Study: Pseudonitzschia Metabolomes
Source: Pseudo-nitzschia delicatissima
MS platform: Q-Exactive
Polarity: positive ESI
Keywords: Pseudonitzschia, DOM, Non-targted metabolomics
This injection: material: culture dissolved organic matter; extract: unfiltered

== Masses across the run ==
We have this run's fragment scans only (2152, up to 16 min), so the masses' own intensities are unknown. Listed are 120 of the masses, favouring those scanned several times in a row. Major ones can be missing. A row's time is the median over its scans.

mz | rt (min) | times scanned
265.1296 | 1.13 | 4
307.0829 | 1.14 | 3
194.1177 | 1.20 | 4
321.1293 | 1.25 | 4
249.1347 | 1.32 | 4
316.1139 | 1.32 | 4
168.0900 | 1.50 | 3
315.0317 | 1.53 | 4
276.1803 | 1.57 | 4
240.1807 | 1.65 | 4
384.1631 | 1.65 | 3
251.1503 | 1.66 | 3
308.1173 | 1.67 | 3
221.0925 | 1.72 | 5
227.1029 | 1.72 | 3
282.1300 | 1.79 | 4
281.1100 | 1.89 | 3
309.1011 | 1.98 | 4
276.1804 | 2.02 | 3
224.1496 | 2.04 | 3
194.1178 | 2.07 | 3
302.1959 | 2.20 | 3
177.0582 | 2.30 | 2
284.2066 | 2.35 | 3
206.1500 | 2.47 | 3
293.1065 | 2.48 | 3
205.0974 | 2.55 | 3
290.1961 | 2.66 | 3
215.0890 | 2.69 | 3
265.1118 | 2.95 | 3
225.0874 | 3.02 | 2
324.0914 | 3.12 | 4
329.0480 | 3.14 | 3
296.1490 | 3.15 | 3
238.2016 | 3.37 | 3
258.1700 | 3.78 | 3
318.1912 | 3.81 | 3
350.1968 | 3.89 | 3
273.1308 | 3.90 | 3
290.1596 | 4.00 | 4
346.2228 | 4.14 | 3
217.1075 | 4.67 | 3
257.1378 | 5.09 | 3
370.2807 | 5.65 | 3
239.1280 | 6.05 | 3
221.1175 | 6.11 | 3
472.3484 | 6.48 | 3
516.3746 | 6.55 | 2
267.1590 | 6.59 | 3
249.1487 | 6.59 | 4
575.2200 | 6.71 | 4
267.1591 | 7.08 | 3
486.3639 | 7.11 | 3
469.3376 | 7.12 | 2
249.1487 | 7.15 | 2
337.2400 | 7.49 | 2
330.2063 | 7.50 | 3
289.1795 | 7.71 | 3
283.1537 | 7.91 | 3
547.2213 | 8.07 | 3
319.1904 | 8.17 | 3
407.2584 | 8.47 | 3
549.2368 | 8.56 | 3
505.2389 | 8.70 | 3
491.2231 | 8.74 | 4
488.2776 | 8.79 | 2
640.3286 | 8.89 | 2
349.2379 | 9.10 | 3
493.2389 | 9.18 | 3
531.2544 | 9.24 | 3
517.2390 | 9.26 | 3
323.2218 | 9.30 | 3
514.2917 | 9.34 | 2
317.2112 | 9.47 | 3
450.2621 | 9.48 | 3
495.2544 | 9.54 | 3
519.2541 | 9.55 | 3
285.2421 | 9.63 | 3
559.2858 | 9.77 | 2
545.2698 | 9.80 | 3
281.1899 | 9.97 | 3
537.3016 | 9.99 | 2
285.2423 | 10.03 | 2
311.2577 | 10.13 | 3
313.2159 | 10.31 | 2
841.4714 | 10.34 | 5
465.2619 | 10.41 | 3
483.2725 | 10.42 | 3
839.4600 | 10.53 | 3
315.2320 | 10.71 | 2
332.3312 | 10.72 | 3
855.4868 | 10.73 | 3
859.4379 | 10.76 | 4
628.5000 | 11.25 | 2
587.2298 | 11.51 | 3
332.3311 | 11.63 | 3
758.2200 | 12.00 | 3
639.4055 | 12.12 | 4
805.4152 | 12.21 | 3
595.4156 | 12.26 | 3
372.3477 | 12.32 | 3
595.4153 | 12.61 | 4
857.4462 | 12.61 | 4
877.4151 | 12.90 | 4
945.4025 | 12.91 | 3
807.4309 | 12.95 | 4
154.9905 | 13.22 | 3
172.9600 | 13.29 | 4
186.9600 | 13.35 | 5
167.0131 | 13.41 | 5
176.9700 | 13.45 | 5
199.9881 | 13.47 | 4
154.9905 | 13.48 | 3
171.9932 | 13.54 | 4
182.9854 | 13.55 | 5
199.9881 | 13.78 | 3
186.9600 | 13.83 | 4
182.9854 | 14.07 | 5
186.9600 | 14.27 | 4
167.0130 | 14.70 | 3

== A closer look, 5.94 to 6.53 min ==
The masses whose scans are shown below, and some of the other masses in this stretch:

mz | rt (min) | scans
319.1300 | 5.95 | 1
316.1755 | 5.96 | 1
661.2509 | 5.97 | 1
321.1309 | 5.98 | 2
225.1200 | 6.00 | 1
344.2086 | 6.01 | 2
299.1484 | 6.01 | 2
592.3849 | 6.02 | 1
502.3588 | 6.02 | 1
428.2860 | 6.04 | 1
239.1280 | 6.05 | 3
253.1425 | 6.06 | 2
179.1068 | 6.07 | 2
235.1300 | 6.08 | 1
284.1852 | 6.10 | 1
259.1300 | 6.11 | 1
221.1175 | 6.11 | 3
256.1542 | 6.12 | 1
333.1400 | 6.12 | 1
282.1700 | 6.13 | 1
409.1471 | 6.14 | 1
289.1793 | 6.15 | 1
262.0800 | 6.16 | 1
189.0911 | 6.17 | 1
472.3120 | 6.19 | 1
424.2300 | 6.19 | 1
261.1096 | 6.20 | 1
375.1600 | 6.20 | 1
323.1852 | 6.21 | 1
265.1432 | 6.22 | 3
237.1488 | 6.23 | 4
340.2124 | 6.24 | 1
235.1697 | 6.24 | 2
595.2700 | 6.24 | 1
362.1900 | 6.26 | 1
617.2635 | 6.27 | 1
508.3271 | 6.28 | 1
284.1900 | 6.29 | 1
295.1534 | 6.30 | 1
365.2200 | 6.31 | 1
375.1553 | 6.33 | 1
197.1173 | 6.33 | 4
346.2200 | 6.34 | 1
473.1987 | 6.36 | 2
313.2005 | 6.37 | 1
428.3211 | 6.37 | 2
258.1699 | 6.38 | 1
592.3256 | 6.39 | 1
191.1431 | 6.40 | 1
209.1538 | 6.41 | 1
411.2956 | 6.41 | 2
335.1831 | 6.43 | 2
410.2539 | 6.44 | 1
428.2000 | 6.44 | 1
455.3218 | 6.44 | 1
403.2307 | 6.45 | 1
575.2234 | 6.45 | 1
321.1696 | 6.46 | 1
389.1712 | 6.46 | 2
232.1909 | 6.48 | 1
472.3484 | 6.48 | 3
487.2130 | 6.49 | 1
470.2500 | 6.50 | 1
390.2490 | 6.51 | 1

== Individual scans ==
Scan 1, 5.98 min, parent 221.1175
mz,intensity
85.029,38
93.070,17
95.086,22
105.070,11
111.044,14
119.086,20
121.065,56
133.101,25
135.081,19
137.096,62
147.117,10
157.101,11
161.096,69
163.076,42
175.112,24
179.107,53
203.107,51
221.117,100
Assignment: Ion formula C13H17O3+; adduct and structure open.
Peaks: 85.029: C4H5O2+ loss of C9H12O | 93.070: C7H9+ loss of C6H8O3 | 95.086: C7H11+ loss of C6H6O3 | 105.070: C8H9+ loss of C5H8O3 | 111.044: C6H7O2+ loss of C7H10O | 119.086: C9H11+ loss of C4H6O3 | 121.065: C8H9O+ loss of C5H8O2 | 133.101: C10H13+ loss of C3H4O3 | 135.081: C9H11O+ loss of C4H6O2 | 137.096: C9H13O+ loss of C4H4O2 | 147.117: C11H15+ loss of C2H2O3 | 157.101: C12H13+ loss of CH2O2 + H2O | 161.096: C11H13O+ loss of C2H4O2 | 163.076: C10H11O2+ loss of C3H6O | 175.112: C12H15O+ loss of CH2O2 | 179.107: C11H15O2+ loss of C2H2O | 203.107: C13H15O2+ loss of H2O | 221.117: precursor

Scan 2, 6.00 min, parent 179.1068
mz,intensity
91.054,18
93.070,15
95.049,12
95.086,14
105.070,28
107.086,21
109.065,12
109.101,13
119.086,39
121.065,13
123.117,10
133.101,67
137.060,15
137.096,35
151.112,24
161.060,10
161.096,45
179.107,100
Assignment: Ion formula C11H15O2+; adduct and structure open. May be an in-source fragment.
Peaks: 91.054: C7H7+ loss of C4H8O2 | 93.070: C7H9+ loss of C4H6O2 | 95.049: C6H7O+ loss of C5H8O | 95.086: C7H11+ loss of C4H4O2 | 105.070: C8H9+ loss of C3H6O2 | 107.086: C8H11+ loss of C3H4O2 | 109.065: C7H9O+ loss of C4H6O | 109.101: C8H13+ loss of C3H2O2 | 119.086: C9H11+ loss of C2H4O2 | 121.065: C8H9O+ loss of C3H6O | 123.117: C9H15+ loss of C2O2 | 133.101: C10H13+ loss of CH2O2 | 137.060: C8H9O2+ loss of C3H6 | 137.096: C9H13O+ loss of C2H2O | 151.112: C10H15O+ loss of CO | 161.096: C11H13O+ loss of H2O | 179.107: precursor

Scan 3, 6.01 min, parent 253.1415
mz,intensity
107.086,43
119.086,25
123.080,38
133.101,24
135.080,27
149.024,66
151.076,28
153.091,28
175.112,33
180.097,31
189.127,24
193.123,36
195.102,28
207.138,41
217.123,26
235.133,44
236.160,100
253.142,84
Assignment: Best ion formula, uncertain: C14H21O4+.
Peaks: 107.086: C8H11+ loss of C6H10O4 | 119.086: C9H11+ loss of C5H10O4 | 123.080: C8H11O+ loss of C6H10O3 | 133.101: C10H13+ loss of C4H8O4 | 135.080: C9H11O+ loss of C5H10O3 | 151.076: C9H11O2+ loss of C5H10O2 | 153.091: C9H13O2+ loss of C5H8O2 | 175.112: C12H15O+ loss of C2H6O3 | 189.127: C13H17O+ loss of CH2O2 + H2O | 193.123: C12H17O2+ loss of C2H4O2 | 195.102: C11H15O3+ loss of C3H6O | 207.138: C13H19O2+ loss of CH2O2 | 217.123: C14H17O2+ loss of 2 H2O | 235.133: C14H19O3+ loss of H2O | 253.142: precursor

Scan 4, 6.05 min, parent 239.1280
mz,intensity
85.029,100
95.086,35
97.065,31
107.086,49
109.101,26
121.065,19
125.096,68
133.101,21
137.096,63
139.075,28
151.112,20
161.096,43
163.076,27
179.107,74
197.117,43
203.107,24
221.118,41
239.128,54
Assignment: Ion formula C13H19O4+; adduct and structure open.
Peaks: 85.029: C4H5O2+ loss of C9H14O2 | 95.086: C7H11+ loss of C6H8O4 | 97.065: C6H9O+ loss of C7H10O3 | 107.086: C8H11+ loss of C5H8O4 | 109.101: C8H13+ loss of C5H6O4 | 121.065: C8H9O+ loss of C5H10O3 | 125.096: C8H13O+ loss of C5H6O3 | 133.101: C10H13+ loss of C3H6O4 | 137.096: C9H13O+ loss of C4H6O3 | 139.075: C8H11O2+ loss of C5H8O2 | 151.112: C10H15O+ loss of C3H4O3 | 161.096: C11H13O+ loss of C2H6O3 | 163.076: C10H11O2+ loss of C3H8O2 | 179.107: C11H15O2+ loss of C2H4O2 | 197.117: C11H17O3+ loss of C2H2O | 203.107: C13H15O2+ loss of 2 H2O | 221.118: C13H17O3+ loss of H2O | 239.128: precursor

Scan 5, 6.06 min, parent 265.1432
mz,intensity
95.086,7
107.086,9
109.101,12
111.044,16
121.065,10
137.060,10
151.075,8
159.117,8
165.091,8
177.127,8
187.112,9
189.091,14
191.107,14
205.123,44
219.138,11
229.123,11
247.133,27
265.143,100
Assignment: Ion formula C15H21O4+; adduct and structure open.
Peaks: 95.086: C7H11+ loss of C8H10O4 | 107.086: C8H11+ loss of C7H10O4 | 109.101: C8H13+ loss of C7H8O4 | 111.044: C6H7O2+ loss of C9H14O2 | 121.065: C8H9O+ loss of C7H12O3 | 137.060: C8H9O2+ loss of C7H12O2 | 151.075: C9H11O2+ loss of C6H10O2 | 159.117: C12H15+ loss of C3H6O4 | 165.091: C10H13O2+ loss of C5H8O2 | 187.112: C13H15O+ loss of C2H6O3 | 189.091: C12H13O2+ loss of C3H8O2 | 191.107: C12H15O2+ loss of C3H6O2 | 205.123: C13H17O2+ loss of C2H4O2 | 219.138: C14H19O2+ loss of CH2O2 | 229.123: C15H17O2+ loss of 2 H2O | 247.133: C15H19O3+ loss of H2O | 265.143: precursor

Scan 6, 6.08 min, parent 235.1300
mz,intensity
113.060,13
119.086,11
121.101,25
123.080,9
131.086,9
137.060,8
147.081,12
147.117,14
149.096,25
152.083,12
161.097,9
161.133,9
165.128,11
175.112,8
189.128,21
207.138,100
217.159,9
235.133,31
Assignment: By mass alone: 165.128 C11H17O+, 123.080 C8H11O+, 121.101 C9H13+, 113.060 C6H9O2+. Formula: undetermined. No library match.

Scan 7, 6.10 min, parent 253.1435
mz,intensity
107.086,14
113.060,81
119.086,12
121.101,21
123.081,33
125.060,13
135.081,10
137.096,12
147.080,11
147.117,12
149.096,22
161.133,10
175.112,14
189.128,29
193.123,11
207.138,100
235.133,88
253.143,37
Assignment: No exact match. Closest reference: artemisinin, CC1CCC2C(C)C(=O)OC3OC4(C)CCC1C32OO4 ([M+H-H2O]+ 265.1434), shifted by -12.0000 (-C). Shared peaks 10, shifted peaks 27. Ion formula C14H21O4+. Treat the relationship as a lead only.
Peaks: 107.086: C8H11+ loss of C6H10O4 | 113.060: C6H9O2+ loss of C8H12O2 | 119.086: C9H11+ loss of C5H10O4 | 121.101: C9H13+ loss of C5H8O4 | 123.081: C8H11O+ loss of C6H10O3 | 125.060: C7H9O2+ loss of C7H12O2 | 135.081: C9H11O+ loss of C5H10O3 | 137.096: C9H13O+ loss of C5H8O3 | 147.080: C10H11O+ loss of C4H10O3 | 147.117: C11H15+ loss of C3H6O4 | 149.096: C10H13O+ loss of C4H8O3 | 161.133: C12H17+ loss of C2H4O4 | 175.112: C12H15O+ loss of C2H6O3 | 189.128: C13H17O+ loss of CH2O2 + H2O | 193.123: C12H17O2+ loss of C2H4O2 | 207.138: C13H19O2+ loss of CH2O2 | 235.133: C14H19O3+ loss of H2O | 253.143: precursor

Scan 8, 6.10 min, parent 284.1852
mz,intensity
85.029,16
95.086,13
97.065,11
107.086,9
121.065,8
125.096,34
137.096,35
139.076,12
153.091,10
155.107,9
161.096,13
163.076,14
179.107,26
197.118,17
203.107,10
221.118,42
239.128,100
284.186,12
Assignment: Best ion formula, uncertain: C15H26NO4+. This scan alone may not settle the call.
Peaks: 85.029: C4H5O2+ loss of C11H21NO2 | 95.086: C7H11+ loss of C8H15NO4 | 97.065: C6H9O+ loss of C9H17NO3 | 107.086: C8H11+ loss of C7H15NO4 | 121.065: C8H9O+ loss of C7H17NO3 | 125.096: C8H13O+ loss of C7H13NO3 | 137.096: C9H13O+ loss of C6H13NO3 | 139.076: C8H11O2+ loss of C7H15NO2 | 153.091: C9H13O2+ loss of C6H13NO2 | 155.107: C9H15O2+ loss of C6H11NO2 | 179.107: C11H15O2+ loss of C4H11NO2 | 197.118: C11H17O3+ loss of C4H9NO | 203.107: C13H15O2+ | 221.118: C13H17O3+ | 239.128: C13H19O4+ loss of C2H7N | 284.186: precursor

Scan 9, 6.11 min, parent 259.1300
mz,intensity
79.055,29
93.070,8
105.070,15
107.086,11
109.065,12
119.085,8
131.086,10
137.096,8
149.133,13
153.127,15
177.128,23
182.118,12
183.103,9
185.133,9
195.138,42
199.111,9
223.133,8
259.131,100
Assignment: Best ion formula, uncertain: C14H20NaO3+. Another ion of the same compound would help confirm this.
Peaks: 79.055: C6H7+ loss of C8H13NaO3 | 93.070: C7H9+ loss of C7H11NaO3 | 105.070: C8H9+ loss of C6H11NaO3 | 107.086: C8H11+ loss of C6H9NaO3 | 109.065: C7H9O+ loss of C7H11NaO2 | 119.085: C9H11+ loss of C5H9NaO3 | 131.086: C10H11+ loss of C4H9NaO3 | 137.096: C9H13O+ loss of C5H7NaO2 | 149.133: C11H17+ loss of C3H3NaO3 | 153.127: C10H17O+ loss of C4H3NaO2 | 177.128: C12H17O+ loss of C2H3NaO2 | 183.103: C10H15O3+ loss of C4H5Na | 185.133: C14H17+ | 195.138: C12H19O2+ loss of C2HNaO | 199.111: C14H15O+ | 223.133: C13H19O3+ loss of CHNa | 259.131: precursor

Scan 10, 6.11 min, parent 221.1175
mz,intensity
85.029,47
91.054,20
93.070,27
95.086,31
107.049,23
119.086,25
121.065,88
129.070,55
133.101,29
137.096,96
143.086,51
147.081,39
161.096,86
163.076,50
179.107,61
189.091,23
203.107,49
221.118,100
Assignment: Ion formula C13H17O3+; adduct and structure open.
Peaks: 85.029: C4H5O2+ loss of C9H12O | 91.054: C7H7+ loss of C6H10O3 | 93.070: C7H9+ loss of C6H8O3 | 95.086: C7H11+ loss of C6H6O3 | 107.049: C7H7O+ loss of C6H10O2 | 119.086: C9H11+ loss of C4H6O3 | 121.065: C8H9O+ loss of C5H8O2 | 129.070: C10H9+ loss of C3H8O3 | 133.101: C10H13+ loss of C3H4O3 | 137.096: C9H13O+ loss of C4H4O2 | 143.086: C11H11+ loss of C2H6O3 | 147.081: C10H11O+ loss of C3H6O2 | 161.096: C11H13O+ loss of C2H4O2 | 163.076: C10H11O2+ loss of C3H6O | 179.107: C11H15O2+ loss of C2H2O | 189.091: C12H13O2+ loss of CH4O | 203.107: C13H15O2+ loss of H2O | 221.118: precursor

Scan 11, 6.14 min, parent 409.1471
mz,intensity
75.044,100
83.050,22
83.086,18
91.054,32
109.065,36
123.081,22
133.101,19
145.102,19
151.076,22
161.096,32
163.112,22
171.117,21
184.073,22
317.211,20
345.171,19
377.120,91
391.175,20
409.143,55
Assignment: Best ion formula, uncertain: C18H26NaO9+.
Peaks: 75.044: C3H7O2+ | 83.050: C5H7O+ | 83.086: C6H11+ | 91.054: C7H7+ | 109.065: C7H9O+ | 123.081: C8H11O+ | 133.101: C10H13+ | 145.102: C11H13+ | 151.076: C9H11O2+ | 161.096: C11H13O+ | 163.112: C11H15O+ | 171.117: C13H15+ | 377.120: C17H22NaO8+ loss of CH4O | 409.143: precursor

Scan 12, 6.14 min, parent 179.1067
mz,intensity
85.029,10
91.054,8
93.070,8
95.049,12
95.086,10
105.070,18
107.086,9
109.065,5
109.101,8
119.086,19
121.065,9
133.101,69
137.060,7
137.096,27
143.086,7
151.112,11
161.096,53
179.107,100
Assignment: Ion formula C11H15O2+; adduct and structure open. May be an in-source fragment.
Peaks: 85.029: C4H5O2+ loss of C7H10 | 91.054: C7H7+ loss of C4H8O2 | 93.070: C7H9+ loss of C4H6O2 | 95.049: C6H7O+ loss of C5H8O | 95.086: C7H11+ loss of C4H4O2 | 105.070: C8H9+ loss of C3H6O2 | 107.086: C8H11+ loss of C3H4O2 | 109.065: C7H9O+ loss of C4H6O | 109.101: C8H13+ loss of C3H2O2 | 119.086: C9H11+ loss of C2H4O2 | 121.065: C8H9O+ loss of C3H6O | 133.101: C10H13+ loss of CH2O2 | 137.060: C8H9O2+ loss of C3H6 | 137.096: C9H13O+ loss of C2H2O | 143.086: C11H11+ loss of 2 H2O | 151.112: C10H15O+ loss of CO | 161.096: C11H13O+ loss of H2O | 179.107: precursor

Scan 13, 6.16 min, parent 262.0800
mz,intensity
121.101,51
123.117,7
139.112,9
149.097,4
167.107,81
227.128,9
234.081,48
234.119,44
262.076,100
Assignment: Likely metal adduct ion.

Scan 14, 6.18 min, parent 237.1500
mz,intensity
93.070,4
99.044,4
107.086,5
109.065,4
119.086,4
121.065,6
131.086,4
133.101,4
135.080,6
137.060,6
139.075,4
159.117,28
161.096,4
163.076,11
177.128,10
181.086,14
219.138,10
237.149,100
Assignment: Likely formula C14H20O3 ([M+H]+, ion C14H21O3+).
Peaks: 93.070: C7H9+ loss of C7H12O3 | 99.044: C5H7O2+ loss of C9H14O | 107.086: C8H11+ loss of C6H10O3 | 109.065: C7H9O+ loss of C7H12O2 | 119.086: C9H11+ loss of C5H10O3 | 121.065: C8H9O+ loss of C6H12O2 | 131.086: C10H11+ loss of C4H10O3 | 133.101: C10H13+ loss of C4H8O3 | 135.080: C9H11O+ loss of C5H10O2 | 137.060: C8H9O2+ loss of C6H12O | 139.075: C8H11O2+ loss of C6H10O | 159.117: C12H15+ loss of C2H6O3 | 161.096: C11H13O+ loss of C3H8O2 | 163.076: C10H11O2+ loss of C4H10O | 177.128: C12H17O+ loss of C2H4O2 | 181.086: C10H13O3+ loss of C4H8 | 219.138: C14H19O2+ loss of H2O | 237.149: precursor

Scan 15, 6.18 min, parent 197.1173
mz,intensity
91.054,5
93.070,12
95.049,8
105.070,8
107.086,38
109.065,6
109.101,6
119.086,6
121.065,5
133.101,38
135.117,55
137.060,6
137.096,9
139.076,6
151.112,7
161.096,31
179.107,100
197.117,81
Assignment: [M+H]+ of Loliolide (C11H16O3); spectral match. CC1(C)CC(O)CC2(C)OC(=O)C=C12.
Peaks: 91.054: C7H7+ loss of C4H10O3 | 93.070: C7H9+ loss of C4H8O3 | 95.049: C6H7O+ loss of C5H10O2 | 105.070: C8H9+ loss of C3H8O3 | 107.086: C8H11+ loss of C3H6O3 | 109.065: C7H9O+ loss of C4H8O2 | 109.101: C8H13+ loss of C3H4O3 | 119.086: C9H11+ loss of C2H6O3 | 121.065: C8H9O+ loss of C3H8O2 | 133.101: C10H13+ loss of CH2O2 + H2O | 135.117: C10H15+ loss of CH2O3 | 137.060: C8H9O2+ loss of C3H8O | 137.096: C9H13O+ loss of C2H4O2 | 151.112: C10H15O+ loss of CH2O2 | 161.096: C11H13O+ loss of 2 H2O | 179.107: C11H15O2+ loss of H2O | 197.117: precursor

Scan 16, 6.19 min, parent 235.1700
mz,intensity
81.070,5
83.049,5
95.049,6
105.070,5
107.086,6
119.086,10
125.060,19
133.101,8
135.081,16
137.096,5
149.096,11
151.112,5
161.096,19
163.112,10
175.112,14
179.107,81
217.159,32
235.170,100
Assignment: Likely formula C15H22O2 ([M+H]+, ion C15H23O2+).
Peaks: 81.070: C6H9+ loss of C9H14O2 | 83.049: C5H7O+ loss of C10H16O | 95.049: C6H7O+ loss of C9H16O | 105.070: C8H9+ loss of C7H14O2 | 107.086: C8H11+ loss of C7H12O2 | 119.086: C9H11+ loss of C6H12O2 | 125.060: C7H9O2+ loss of C8H14 | 133.101: C10H13+ loss of C5H10O2 | 135.081: C9H11O+ loss of C6H12O | 137.096: C9H13O+ loss of C6H10O | 149.096: C10H13O+ loss of C5H10O | 151.112: C10H15O+ loss of C5H8O | 161.096: C11H13O+ loss of C4H10O | 163.112: C11H15O+ loss of C4H8O | 175.112: C12H15O+ loss of C3H8O | 179.107: C11H15O2+ loss of C4H8 | 217.159: C15H21O+ loss of H2O | 235.170: precursor

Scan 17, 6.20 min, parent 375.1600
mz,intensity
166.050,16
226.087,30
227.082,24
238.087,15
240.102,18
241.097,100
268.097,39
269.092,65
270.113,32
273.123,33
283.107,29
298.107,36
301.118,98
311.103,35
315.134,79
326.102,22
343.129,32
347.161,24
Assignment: Likely metal adduct ion.

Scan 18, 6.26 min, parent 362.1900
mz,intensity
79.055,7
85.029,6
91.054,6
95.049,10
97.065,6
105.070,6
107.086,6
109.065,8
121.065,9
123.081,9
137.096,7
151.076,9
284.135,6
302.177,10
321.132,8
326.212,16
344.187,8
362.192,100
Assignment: By mass alone: 151.076 C9H11O2+, 137.096 C9H13O+, 123.081 C8H11O+, 121.065 C8H9O+, 109.065 C7H9O+, 107.086 C8H11+, 105.070 C8H9+, 97.065 C6H9O+, 95.049 C6H7O+, 91.054 C7H7+, 85.029 C4H5O2+, 79.055 C6H7+. Commonly read as 91.054 (benzyl or tropylium), though other structures fit. Formula: undetermined. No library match.

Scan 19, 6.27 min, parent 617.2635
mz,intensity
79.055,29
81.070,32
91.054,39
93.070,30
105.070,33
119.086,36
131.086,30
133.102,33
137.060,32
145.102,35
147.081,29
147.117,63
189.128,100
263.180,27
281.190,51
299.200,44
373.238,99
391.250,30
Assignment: Formula candidates: C25H45O17+ 0.68. The first would be C25H44O17 as [M+H]+. Assuming C25H45O17+: assigned product ions: 391.250 C23H35O5+, 373.238 C23H33O4+, 299.200 C20H27O2+, 281.190 C20H25O+, 263.180 C20H23+, 189.128 C13H17O+, 147.117 C11H15+, 147.081 C10H11O+, 145.102 C11H13+, 137.060 C8H9O2+, 133.102 C10H13+, 131.086 C10H11+, 119.086 C9H11+, 105.070 C8H9+, 93.070 C7H9+, 91.054 C7H7+, 81.070 C6H9+, 79.055 C6H7+. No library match.

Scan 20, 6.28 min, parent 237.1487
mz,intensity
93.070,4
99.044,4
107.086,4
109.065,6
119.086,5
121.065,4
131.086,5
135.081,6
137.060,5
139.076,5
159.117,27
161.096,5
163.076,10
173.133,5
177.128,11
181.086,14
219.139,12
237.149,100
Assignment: Likely formula C14H20O3 ([M+H]+, ion C14H21O3+).
Peaks: 93.070: C7H9+ loss of C7H12O3 | 99.044: C5H7O2+ loss of C9H14O | 107.086: C8H11+ loss of C6H10O3 | 109.065: C7H9O+ loss of C7H12O2 | 119.086: C9H11+ loss of C5H10O3 | 121.065: C8H9O+ loss of C6H12O2 | 131.086: C10H11+ loss of C4H10O3 | 135.081: C9H11O+ loss of C5H10O2 | 137.060: C8H9O2+ loss of C6H12O | 139.076: C8H11O2+ loss of C6H10O | 159.117: C12H15+ loss of C2H6O3 | 161.096: C11H13O+ loss of C3H8O2 | 163.076: C10H11O2+ loss of C4H10O | 173.133: C13H17+ loss of CH2O2 + H2O | 177.128: C12H17O+ loss of C2H4O2 | 181.086: C10H13O3+ loss of C4H8 | 219.139: C14H19O2+ loss of H2O | 237.149: precursor

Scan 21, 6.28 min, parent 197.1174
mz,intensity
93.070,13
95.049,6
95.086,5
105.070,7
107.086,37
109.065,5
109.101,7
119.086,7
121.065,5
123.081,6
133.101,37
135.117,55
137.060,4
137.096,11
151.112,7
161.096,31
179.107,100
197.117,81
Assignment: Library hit: Loliolide; C11H16O3; [M+H]+; C1=C2C(C)(C)CC(O)CC2(C)OC1=O.
Peaks: 93.070: C7H9+ loss of C4H8O3 | 95.049: C6H7O+ loss of C5H10O2 | 95.086: C7H11+ loss of C4H6O3 | 105.070: C8H9+ loss of C3H8O3 | 107.086: C8H11+ loss of C3H6O3 | 109.065: C7H9O+ loss of C4H8O2 | 109.101: C8H13+ loss of C3H4O3 | 119.086: C9H11+ loss of C2H6O3 | 121.065: C8H9O+ loss of C3H8O2 | 123.081: C8H11O+ loss of C3H6O2 | 133.101: C10H13+ loss of CH2O2 + H2O | 135.117: C10H15+ loss of CH2O3 | 137.060: C8H9O2+ loss of C3H8O | 137.096: C9H13O+ loss of C2H4O2 | 151.112: C10H15O+ loss of CH2O2 | 161.096: C11H13O+ loss of 2 H2O | 179.107: C11H15O2+ loss of H2O | 197.117: precursor

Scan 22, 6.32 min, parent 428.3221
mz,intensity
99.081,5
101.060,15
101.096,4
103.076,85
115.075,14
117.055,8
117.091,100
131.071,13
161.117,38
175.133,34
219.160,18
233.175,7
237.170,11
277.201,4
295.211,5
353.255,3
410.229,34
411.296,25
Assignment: Likely formula C20H42O8 ([M+NH4]+, ion C20H46NO8+).
Peaks: 99.081: C6H11O+ | 101.060: C5H9O2+ | 101.096: C6H13O+ | 103.076: C5H11O2+ | 115.075: C6H11O2+ | 117.055: C5H9O3+ | 117.091: C6H13O2+ | 131.071: C6H11O3+ | 161.117: C8H17O3+ | 175.133: C9H19O3+ | 219.160: C11H23O4+ | 233.175: C12H25O4+ | 237.170: C11H25O5+ loss of C9H21NO3 | 295.211: C14H31O6+ loss of C6H15NO2 | 411.296: C20H43O8+ loss of NH3

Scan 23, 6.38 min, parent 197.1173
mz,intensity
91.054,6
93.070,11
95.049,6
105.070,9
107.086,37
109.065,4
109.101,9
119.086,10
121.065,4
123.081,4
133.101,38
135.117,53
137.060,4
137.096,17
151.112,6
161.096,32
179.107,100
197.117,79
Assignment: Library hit: Loliolide; C11H16O3; [M+H]+; CC1(C)CC(O)CC2(C)OC(=O)C=C12.
Peaks: 91.054: C7H7+ loss of C4H10O3 | 93.070: C7H9+ loss of C4H8O3 | 95.049: C6H7O+ loss of C5H10O2 | 105.070: C8H9+ loss of C3H8O3 | 107.086: C8H11+ loss of C3H6O3 | 109.065: C7H9O+ loss of C4H8O2 | 109.101: C8H13+ loss of C3H4O3 | 119.086: C9H11+ loss of C2H6O3 | 121.065: C8H9O+ loss of C3H8O2 | 123.081: C8H11O+ loss of C3H6O2 | 133.101: C10H13+ loss of CH2O2 + H2O | 135.117: C10H15+ loss of CH2O3 | 137.060: C8H9O2+ loss of C3H8O | 137.096: C9H13O+ loss of C2H4O2 | 151.112: C10H15O+ loss of CH2O2 | 161.096: C11H13O+ loss of 2 H2O | 179.107: C11H15O2+ loss of H2O | 197.117: precursor

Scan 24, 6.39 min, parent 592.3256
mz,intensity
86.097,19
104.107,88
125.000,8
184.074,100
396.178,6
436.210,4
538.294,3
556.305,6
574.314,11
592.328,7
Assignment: Tentatively 2-(prostaglandin H2)-glycero-3-phosphocholine, CCCCCC(O)C=CC1C2CC(OO2)C1CC=CCCCC(=O)OC(CO)COP(=O)([O-])OCC[N+](C)(C)C or a related isomer (C28H50NO10P, [M+H]+). Class: Fatty Acyls. This scan alone may not settle the call.
Peaks: 86.097: C5H12N+ | 104.107: C5H14NO+ | 125.000: C2H6O4P+ | 184.074: C5H15NO4P+ | 396.178: C16H31NO8P+ loss of C12H20O2 | 556.305: C28H47NO8P+ loss of 2 H2O | 574.314: C28H49NO9P+ loss of H2O | 592.328: precursor
Candidates for C28H50NO10P [M+H]+, with the chance of each: 2-(prostaglandin H2)-glycero-3-phosphocholine, CCCCCC(O)C=CC1C2CC(OO2)C1CC=CCCCC(=O)OC(CO)COP(=O)([O-])OCC[N+](C)(C)C: 0.15 | 2-(prostaglandin E2)-glycero-3-phosphocholine, CCCCCC(O)C=CC1C(O)CC(=O)C1CC=CCCCC(=O)OC(CO)COP(=O)([O-])OCC[N+](C)(C)C: 0.11 | something else: 0.74

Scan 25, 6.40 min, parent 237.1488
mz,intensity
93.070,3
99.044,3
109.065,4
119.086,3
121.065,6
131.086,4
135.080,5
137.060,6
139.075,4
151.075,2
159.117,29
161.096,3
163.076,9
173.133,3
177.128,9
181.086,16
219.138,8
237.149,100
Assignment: Ion formula C14H21O3+; adduct and structure open.
Peaks: 93.070: C7H9+ loss of C7H12O3 | 99.044: C5H7O2+ loss of C9H14O | 109.065: C7H9O+ loss of C7H12O2 | 119.086: C9H11+ loss of C5H10O3 | 121.065: C8H9O+ loss of C6H12O2 | 131.086: C10H11+ loss of C4H10O3 | 135.080: C9H11O+ loss of C5H10O2 | 137.060: C8H9O2+ loss of C6H12O | 139.075: C8H11O2+ loss of C6H10O | 151.075: C9H11O2+ loss of C5H10O | 159.117: C12H15+ loss of C2H6O3 | 161.096: C11H13O+ loss of C3H8O2 | 163.076: C10H11O2+ loss of C4H10O | 173.133: C13H17+ loss of CH2O2 + H2O | 177.128: C12H17O+ loss of C2H4O2 | 181.086: C10H13O3+ loss of C4H8 | 219.138: C14H19O2+ loss of H2O | 237.149: precursor

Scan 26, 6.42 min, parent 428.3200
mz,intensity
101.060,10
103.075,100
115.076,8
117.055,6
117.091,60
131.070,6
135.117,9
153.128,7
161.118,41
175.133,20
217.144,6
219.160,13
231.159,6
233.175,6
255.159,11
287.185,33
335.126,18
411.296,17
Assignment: Formula candidates: C24H46NO3S+ 0.74. The first would be C24H45NO3S as [M+H]+. Assuming C24H46NO3S+: assigned product ions: 175.133 C9H19O3+, 161.118 C8H17O3+, 153.128 C10H17O+, 135.117 C10H15+, 131.070 C6H11O3+, 117.091 C6H13O2+, 117.055 C5H9O3+, 115.076 C6H11O2+, 103.075 C5H11O2+, 101.060 C5H9O2+. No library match.

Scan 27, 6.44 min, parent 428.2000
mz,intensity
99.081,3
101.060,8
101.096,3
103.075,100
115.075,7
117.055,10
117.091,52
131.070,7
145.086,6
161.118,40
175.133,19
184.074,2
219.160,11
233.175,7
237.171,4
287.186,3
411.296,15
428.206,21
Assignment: By mass alone: 161.118 C8H17O3+, 145.086 C7H13O3+, 131.070 C6H11O3+, 117.091 C6H13O2+, 117.055 C5H9O3+, 115.075 C6H11O2+, 103.075 C5H11O2+, 101.060 C5H9O2+. Formula: undetermined. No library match.

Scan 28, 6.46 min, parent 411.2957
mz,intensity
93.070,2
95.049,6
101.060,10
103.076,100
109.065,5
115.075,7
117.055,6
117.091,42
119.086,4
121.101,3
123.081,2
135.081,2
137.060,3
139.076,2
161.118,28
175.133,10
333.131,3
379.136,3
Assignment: Elutes with scan 22, and the two masses fit one molecule, C20H42O8, as [M+NH4]+ there and [M+H]+ here. The ion is then C20H43O8+.
Peaks: 95.049: C6H7O+ | 101.060: C5H9O2+ | 103.076: C5H11O2+ | 109.065: C7H9O+ | 115.075: C6H11O2+ | 117.055: C5H9O3+ | 117.091: C6H13O2+ | 119.086: C9H11+ | 161.118: C8H17O3+ | 175.133: C9H19O3+
Candidates for C20H42O8 [M+H]+, with the chance of each: CC(O)COC(C)COC(C)COC(C)COC(C)COC(C)COCCO (in silico): 0.06 | CC(CO)OCC(C)OCC(C)OCC(C)OCC(C)OCC(C)OCCO (in silico): 0.05 | CCOCC(O)COC(C)COC(C)COC(C)COC(C)COC(C)CO: 0.03 | something else: 0.86

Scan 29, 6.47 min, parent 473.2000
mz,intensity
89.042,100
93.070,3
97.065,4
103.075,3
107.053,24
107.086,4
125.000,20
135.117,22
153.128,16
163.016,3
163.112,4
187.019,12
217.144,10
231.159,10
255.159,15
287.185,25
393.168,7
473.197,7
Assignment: By mass alone: 153.128 C10H17O+, 135.117 C10H15+. Formula: undetermined. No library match.

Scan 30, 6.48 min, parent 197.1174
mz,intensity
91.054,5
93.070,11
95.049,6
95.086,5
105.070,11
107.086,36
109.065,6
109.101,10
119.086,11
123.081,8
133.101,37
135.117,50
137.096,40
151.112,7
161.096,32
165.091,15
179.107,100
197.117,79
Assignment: Loliolide, C11H16O3, [M+H]+, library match (level 2). SMILES CC1(C)CC(O)CC2(C)OC(=O)C=C12.
Peaks: 91.054: C7H7+ loss of C4H10O3 | 93.070: C7H9+ loss of C4H8O3 | 95.049: C6H7O+ loss of C5H10O2 | 95.086: C7H11+ loss of C4H6O3 | 105.070: C8H9+ loss of C3H8O3 | 107.086: C8H11+ loss of C3H6O3 | 109.065: C7H9O+ loss of C4H8O2 | 109.101: C8H13+ loss of C3H4O3 | 119.086: C9H11+ loss of C2H6O3 | 123.081: C8H11O+ loss of C3H6O2 | 133.101: C10H13+ loss of CH2O2 + H2O | 135.117: C10H15+ loss of CH2O3 | 137.096: C9H13O+ loss of C2H4O2 | 151.112: C10H15O+ loss of CH2O2 | 161.096: C11H13O+ loss of 2 H2O | 179.107: C11H15O2+ loss of H2O | 197.117: precursor

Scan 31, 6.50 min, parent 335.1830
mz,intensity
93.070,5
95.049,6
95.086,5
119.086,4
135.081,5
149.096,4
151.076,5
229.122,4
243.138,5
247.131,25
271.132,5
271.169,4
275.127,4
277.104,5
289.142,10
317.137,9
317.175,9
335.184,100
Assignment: Best ion formula, uncertain: C17H28NaO5+.
Peaks: 93.070: C7H9+ | 95.049: C6H7O+ | 95.086: C7H11+ | 119.086: C9H11+ | 135.081: C9H11O+ | 149.096: C10H13O+ loss of C7H15NaO4 | 151.076: C9H11O2+ loss of C8H17NaO3 | 229.122: C15H17O2+ | 243.138: C16H19O2+ | 247.131: C13H20NaO3+ loss of C4H8O2 | 277.104: C13H18NaO5+ loss of C4H10 | 289.142: C15H22NaO4+ loss of C2H6O | 335.184: precursor

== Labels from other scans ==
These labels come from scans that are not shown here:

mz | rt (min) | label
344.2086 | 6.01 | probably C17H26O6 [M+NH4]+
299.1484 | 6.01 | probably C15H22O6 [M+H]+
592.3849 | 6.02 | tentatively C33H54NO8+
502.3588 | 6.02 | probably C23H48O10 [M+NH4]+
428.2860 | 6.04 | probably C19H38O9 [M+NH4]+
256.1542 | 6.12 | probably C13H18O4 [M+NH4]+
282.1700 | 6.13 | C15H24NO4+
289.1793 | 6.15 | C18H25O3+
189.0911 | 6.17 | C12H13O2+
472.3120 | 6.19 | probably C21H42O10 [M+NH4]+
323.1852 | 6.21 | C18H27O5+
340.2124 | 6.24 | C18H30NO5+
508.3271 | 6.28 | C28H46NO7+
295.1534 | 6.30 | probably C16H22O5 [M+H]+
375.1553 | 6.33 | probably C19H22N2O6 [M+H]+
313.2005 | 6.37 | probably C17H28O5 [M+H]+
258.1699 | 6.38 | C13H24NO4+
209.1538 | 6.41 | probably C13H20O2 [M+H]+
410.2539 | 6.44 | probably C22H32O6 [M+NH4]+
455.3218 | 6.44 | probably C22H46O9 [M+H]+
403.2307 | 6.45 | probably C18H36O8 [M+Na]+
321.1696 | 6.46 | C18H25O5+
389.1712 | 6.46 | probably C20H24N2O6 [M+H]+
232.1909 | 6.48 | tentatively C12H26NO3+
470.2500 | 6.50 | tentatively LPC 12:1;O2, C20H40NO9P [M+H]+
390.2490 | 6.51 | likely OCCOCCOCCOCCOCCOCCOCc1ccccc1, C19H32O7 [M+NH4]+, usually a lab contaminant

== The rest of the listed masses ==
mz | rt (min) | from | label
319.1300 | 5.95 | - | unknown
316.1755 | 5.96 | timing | probably [M+NH4]+ of the molecule that gives 299.1484 (C15H22O6)
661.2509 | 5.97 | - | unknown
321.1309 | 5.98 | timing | probably [M+Na]+ of the molecule that gives 299.1484 (C15H22O6)
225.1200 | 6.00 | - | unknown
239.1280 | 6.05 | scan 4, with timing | probably [M+H]+ of the molecule that gives 256.1542 (C13H18O4)
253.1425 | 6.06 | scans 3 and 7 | tentatively C14H21O4+
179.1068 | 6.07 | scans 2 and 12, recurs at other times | C11H15O2+ (perhaps background, or a peak's tail)
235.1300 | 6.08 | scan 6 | unknown
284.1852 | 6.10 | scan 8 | tentatively C15H26NO4+
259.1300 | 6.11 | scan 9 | tentatively C14H20NaO3+
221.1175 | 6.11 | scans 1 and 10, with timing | probably [M+H-H2O]+ of the molecule that gives 256.1542 (C13H18O4)
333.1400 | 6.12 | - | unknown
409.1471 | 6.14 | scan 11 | tentatively C18H26NaO9+
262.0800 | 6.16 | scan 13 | probably a metal adduct ion
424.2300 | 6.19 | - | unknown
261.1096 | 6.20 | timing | probably [M+Na]+ of the molecule that gives 256.1542 (C13H18O4)
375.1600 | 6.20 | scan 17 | probably a metal adduct ion
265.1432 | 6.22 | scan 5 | C15H21O4+
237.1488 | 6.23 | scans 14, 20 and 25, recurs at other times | probably C14H20O3 [M+H]+ (perhaps background, or a peak's tail)
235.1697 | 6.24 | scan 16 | probably C15H22O2 [M+H]+
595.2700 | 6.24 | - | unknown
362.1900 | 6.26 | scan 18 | unknown
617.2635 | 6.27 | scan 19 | unknown
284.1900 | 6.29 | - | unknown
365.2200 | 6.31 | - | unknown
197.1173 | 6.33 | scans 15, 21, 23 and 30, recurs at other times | putatively Loliolide, C11H16O3 [M+H]+ (perhaps background, or a peak's tail)
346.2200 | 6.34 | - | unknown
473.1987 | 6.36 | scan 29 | unknown
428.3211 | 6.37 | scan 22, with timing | probably [M+NH4]+ of the molecule that gives 411.2956 (C20H42O8)
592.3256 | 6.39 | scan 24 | tentatively 2-(prostaglandin H2)-glycero-3-phosphocholine or an isomer, C28H50NO10P [M+H]+
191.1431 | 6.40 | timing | probably [M+H-H2O]+ of the molecule that gives 209.1538 (C13H20O2)
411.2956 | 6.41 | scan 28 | probably C20H42O8 [M+H]+
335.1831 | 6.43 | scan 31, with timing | probably [M+Na]+ of the molecule that gives 313.2005 (C17H28O5)
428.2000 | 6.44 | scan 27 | unknown
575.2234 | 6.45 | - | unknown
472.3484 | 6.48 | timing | probably [M+NH4]+ of the molecule that gives 455.3218 (C22H46O9)
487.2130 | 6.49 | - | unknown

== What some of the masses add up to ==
- At 6.01 min, 3 masses probably come from one molecule, C15H22O6: 299.1484 [M+H]+, 321.1309 [M+Na]+ and 316.1755 [M+NH4]+.
- At 6.12 min, 4 masses probably come from one molecule, C13H18O4: 256.1542 [M+NH4]+, 239.1280 [M+H]+, 261.1096 [M+Na]+ and 221.1175 [M+H-H2O]+.
- At 6.37 min, 2 masses probably come from one molecule, C17H28O5: 313.2005 [M+H]+ and 335.1831 [M+Na]+.
- At 6.41 min, 2 masses probably come from one molecule, C13H20O2: 209.1538 [M+H]+ and 191.1431 [M+H-H2O]+.
- At 6.41 min, 2 masses probably come from one molecule, C20H42O8: 411.2956 [M+H]+ and 428.3211 [M+NH4]+.
- At 6.44 min, 2 masses probably come from one molecule, C22H46O9: 455.3218 [M+H]+ and 472.3484 [M+NH4]+.